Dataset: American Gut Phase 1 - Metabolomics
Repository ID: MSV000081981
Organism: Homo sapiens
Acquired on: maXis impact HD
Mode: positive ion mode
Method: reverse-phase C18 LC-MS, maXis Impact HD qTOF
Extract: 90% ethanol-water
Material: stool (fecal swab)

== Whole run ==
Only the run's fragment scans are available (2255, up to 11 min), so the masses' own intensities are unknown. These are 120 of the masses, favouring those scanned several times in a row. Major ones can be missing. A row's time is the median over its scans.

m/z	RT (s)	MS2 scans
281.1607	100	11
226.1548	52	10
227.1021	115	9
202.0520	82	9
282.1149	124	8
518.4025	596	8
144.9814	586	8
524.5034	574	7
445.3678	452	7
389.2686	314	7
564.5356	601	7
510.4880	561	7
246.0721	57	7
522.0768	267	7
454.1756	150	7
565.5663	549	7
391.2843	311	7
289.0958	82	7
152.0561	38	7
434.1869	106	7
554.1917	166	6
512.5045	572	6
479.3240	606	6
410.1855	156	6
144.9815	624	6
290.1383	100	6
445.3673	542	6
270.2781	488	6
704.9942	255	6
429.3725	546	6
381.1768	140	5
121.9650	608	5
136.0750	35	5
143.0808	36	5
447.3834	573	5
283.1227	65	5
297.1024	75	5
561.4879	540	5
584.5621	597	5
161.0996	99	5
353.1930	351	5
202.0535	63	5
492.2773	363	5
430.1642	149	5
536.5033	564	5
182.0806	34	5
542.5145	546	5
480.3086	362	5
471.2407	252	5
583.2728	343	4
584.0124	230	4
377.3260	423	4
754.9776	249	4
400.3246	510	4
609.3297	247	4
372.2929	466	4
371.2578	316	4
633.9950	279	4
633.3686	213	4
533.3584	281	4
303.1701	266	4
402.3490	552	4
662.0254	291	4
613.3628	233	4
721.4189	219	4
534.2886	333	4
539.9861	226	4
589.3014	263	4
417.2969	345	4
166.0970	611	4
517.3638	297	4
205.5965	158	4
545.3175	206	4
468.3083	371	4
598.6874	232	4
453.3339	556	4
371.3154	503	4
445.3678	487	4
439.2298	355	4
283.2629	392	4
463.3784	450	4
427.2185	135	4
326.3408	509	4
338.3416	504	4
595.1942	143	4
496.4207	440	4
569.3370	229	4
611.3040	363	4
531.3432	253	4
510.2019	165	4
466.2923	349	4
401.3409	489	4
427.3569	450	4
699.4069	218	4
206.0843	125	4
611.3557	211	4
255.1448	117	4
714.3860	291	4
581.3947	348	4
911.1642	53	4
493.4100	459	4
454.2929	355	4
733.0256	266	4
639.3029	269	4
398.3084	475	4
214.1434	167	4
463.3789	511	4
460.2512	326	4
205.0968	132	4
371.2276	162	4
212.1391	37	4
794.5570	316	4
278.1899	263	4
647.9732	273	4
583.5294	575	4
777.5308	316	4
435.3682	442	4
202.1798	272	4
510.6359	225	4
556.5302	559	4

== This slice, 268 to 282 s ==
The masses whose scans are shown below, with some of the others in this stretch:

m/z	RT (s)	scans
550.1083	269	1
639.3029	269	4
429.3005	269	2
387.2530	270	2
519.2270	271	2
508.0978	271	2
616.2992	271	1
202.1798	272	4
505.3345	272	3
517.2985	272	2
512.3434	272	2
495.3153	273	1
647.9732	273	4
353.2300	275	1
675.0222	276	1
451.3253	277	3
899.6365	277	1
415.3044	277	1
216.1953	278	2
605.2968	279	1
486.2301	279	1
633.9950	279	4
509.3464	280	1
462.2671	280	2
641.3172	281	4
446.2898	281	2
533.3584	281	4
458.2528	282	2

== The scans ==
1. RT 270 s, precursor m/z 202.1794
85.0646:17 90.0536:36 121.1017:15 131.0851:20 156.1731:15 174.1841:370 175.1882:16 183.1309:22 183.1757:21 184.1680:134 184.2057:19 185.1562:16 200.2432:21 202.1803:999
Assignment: Likely formula C11H23NO2 ([M+H]+, ion C11H24NO2+). This scan alone may not settle the call. Estimated probability 0.80.
Peaks:
202.1803 C11H24NO2+ (precursor)
184.1680 C11H22NO+ (H2O lost)
174.1841 C10H24NO+ (CO lost)
121.1017 C9H13+
85.0646 C5H9O+ (C6H15NO lost)

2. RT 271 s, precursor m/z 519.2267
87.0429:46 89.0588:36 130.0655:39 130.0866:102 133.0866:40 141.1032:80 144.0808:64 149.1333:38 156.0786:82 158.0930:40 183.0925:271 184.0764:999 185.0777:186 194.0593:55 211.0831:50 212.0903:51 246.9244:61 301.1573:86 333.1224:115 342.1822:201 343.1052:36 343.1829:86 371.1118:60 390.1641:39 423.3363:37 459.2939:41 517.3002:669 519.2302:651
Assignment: Low-mass fragments fit 144.0808 C10H10N+, 130.0866 C6H12NO2+. No confident formula. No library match.

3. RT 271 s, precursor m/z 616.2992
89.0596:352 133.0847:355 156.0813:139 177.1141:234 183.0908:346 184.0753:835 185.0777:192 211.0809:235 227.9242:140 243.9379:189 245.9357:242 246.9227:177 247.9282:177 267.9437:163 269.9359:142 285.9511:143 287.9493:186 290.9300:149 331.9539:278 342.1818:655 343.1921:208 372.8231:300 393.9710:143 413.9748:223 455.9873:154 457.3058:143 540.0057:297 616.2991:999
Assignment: Low-mass fragments fit 156.0813 C11H10N+, 89.0596 C4H9O2+. Commonly read as 89.0596 (polyethylene glycol unit), though other structures fit. No confident formula. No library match.

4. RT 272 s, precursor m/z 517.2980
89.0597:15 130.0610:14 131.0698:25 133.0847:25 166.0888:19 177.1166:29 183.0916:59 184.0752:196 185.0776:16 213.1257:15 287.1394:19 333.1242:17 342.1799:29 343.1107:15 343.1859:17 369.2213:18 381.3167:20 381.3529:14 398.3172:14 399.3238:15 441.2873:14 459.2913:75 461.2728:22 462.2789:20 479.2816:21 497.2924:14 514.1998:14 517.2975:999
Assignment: Low-mass fragments fit 89.0597 C4H9O2+. No confident formula. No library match.

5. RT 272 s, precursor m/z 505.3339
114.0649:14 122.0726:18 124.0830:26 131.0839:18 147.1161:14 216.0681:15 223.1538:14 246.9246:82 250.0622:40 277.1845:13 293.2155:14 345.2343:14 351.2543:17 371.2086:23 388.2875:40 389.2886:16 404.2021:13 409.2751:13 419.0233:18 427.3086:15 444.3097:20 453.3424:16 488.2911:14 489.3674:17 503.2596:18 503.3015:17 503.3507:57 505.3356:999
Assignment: Composition C24H50NaO9+; not identified further. This ion alone may not settle the call.

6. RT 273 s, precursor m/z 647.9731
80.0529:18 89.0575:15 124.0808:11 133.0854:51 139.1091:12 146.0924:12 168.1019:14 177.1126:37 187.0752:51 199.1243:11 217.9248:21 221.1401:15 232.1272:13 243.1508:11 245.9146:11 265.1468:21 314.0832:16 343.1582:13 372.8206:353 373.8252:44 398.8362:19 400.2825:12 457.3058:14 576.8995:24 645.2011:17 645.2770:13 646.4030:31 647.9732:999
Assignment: Reads as inorganic or metal-containing ion. Estimated probability 0.80.

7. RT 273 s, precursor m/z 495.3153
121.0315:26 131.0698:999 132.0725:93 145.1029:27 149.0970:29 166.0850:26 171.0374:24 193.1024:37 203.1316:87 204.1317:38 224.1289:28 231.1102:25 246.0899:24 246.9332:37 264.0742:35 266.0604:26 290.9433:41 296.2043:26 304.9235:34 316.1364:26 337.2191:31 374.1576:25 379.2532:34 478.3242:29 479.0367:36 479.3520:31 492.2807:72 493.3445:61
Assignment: Ion formula probably C24H47O10+. This ion alone may not settle the call. Estimated probability 0.51.
Peaks:
131.0698 C6H11O3+

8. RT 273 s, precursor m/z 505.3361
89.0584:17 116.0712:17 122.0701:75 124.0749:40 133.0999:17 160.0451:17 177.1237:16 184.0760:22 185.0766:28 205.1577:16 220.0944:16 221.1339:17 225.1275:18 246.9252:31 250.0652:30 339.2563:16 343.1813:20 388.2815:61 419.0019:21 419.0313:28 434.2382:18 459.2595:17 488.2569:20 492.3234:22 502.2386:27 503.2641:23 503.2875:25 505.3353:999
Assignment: Ion formula probably C24H50NaO9+. This ion alone may not settle the call.

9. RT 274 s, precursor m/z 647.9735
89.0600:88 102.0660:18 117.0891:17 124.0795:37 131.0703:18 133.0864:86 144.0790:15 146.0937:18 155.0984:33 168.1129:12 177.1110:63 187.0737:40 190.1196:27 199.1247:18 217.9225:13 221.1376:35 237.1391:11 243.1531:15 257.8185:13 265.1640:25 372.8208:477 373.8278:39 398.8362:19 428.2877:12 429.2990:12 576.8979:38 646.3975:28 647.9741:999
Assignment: Reads as inorganic or metal-containing ion. Estimated probability 0.80.

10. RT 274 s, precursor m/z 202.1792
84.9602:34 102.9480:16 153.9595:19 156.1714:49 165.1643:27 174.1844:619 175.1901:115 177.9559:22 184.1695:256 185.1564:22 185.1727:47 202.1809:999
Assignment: Likely formula C11H23NO2 ([M+H]+, ion C11H24NO2+). This scan alone may not settle the call. Estimated probability 0.81.
Peaks:
202.1809 C11H24NO2+ (precursor)
184.1695 C11H22NO+ (H2O lost)
174.1844 C10H24NO+ (CO lost)

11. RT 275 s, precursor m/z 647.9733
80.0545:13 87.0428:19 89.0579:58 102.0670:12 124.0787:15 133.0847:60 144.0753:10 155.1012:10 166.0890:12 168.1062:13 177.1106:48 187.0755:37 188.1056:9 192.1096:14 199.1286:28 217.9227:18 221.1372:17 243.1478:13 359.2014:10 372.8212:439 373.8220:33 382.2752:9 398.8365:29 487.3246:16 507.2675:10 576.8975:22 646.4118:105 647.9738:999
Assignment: Reads as inorganic or metal-containing ion. Estimated probability 0.80.

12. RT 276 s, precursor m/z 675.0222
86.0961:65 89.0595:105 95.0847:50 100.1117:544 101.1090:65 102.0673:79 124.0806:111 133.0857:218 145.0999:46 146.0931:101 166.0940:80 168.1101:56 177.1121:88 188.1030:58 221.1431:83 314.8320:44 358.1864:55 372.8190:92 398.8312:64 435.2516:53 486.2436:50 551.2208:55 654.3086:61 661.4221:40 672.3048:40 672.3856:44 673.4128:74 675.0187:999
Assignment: Low-mass fragments fit 100.1117 C6H14N+, 95.0847 C7H11+, 89.0595 C4H9O2+, 86.0961 C5H12N+. Commonly read as 89.0595 (polyethylene glycol unit), though other structures fit. No confident formula. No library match.

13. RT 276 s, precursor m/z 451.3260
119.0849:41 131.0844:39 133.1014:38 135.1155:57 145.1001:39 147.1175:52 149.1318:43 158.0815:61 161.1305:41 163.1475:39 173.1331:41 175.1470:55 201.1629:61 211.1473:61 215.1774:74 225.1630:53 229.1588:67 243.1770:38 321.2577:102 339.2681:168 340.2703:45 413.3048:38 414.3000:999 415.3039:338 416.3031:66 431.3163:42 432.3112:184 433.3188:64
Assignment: Composition C23H47O8+; not identified further. May be an in-source fragment.

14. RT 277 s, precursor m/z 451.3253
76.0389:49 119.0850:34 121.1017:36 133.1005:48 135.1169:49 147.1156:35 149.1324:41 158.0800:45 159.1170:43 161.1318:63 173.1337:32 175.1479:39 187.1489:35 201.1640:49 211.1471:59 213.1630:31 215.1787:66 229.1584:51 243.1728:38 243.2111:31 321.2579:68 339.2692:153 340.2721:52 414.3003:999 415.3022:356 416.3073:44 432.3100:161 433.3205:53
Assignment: Glycoursodeoxycholic acid, CC(CCC(=O)NCC(=O)O)C1CCC2C3C(O)CC4CC(O)CCC4(C)C3CCC12C or a close isomer (C26H43NO5, [M+H]+). What was isolated is the M+1 isotope of that ion. Estimated probability 0.93.

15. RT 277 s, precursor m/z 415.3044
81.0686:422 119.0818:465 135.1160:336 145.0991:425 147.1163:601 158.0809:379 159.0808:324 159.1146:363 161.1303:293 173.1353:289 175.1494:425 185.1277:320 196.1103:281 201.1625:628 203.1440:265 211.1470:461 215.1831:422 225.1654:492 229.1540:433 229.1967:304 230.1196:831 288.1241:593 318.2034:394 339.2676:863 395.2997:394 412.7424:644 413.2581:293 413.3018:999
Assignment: Low-mass fragments fit 147.1163 C11H15+, 135.1160 C10H15+. No confident formula. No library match.

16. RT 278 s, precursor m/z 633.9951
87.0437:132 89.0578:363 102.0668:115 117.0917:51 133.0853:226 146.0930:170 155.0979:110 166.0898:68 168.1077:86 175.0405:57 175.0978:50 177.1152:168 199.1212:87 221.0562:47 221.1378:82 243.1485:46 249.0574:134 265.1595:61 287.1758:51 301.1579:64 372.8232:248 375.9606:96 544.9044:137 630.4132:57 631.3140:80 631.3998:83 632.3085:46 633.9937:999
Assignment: Low-mass fragments fit 117.0917 C6H13O2+, 87.0437 C4H7O2+. No confident formula. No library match.

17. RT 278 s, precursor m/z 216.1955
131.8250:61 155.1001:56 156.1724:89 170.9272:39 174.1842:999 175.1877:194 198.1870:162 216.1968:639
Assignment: Likely formula C12H25NO2 ([M+H]+, ion C12H26NO2+). This scan alone may not settle the call. Estimated probability 0.92.
Peaks:
216.1968 C12H26NO2+ (precursor)
174.1842 C10H24NO+ (C2H2O lost)
Chance of each structure for C12H25NO2 [M+H]+:
CC(=O)NCCCCCCCCCCO (in silico): 0.13
CCCCCCCCN(CCO)C(C)=O (in silico): 0.04
something else: 0.83

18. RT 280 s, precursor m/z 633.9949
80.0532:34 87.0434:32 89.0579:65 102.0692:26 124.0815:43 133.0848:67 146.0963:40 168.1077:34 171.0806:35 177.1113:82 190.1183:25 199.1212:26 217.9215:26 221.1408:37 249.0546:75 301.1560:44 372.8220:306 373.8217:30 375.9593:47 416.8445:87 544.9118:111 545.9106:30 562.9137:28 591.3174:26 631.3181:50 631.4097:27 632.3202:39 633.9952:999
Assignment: Low-mass fragments fit 146.0963 C10H12N+, 87.0434 C4H7O2+. No confident formula. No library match.

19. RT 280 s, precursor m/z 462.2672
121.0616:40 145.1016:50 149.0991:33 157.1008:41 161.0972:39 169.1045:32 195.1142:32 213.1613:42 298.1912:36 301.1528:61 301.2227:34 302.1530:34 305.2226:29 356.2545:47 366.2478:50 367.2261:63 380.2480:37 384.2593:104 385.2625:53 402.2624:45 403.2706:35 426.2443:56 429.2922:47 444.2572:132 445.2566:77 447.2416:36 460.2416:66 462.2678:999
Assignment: Losses from the precursor: H2O to 444.2572, 2 H2O to 426.2443. Low-mass fragments fit 157.1008 C12H13+, 145.1016 C11H13+. No confident formula. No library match.

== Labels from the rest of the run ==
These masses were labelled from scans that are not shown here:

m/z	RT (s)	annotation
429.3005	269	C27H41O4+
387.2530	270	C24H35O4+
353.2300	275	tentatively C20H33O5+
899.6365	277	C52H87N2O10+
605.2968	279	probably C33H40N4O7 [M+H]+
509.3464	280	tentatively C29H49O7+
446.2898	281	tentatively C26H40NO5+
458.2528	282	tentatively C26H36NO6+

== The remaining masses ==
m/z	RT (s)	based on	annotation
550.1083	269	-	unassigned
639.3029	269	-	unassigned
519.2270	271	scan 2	unassigned
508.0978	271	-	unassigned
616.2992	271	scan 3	unassigned
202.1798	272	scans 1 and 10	probably C11H23NO2 [M+H]+
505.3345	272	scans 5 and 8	probably C24H50NaO9+
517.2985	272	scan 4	unassigned
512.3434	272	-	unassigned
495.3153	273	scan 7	tentatively C24H47O10+
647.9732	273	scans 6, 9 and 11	probably an inorganic or metal-containing ion
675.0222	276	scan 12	unassigned
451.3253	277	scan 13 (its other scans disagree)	probably C23H47O8+
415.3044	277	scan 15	unassigned
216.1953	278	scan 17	probably C12H25NO2 [M+H]+
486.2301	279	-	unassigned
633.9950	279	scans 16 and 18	unassigned
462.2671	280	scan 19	unassigned
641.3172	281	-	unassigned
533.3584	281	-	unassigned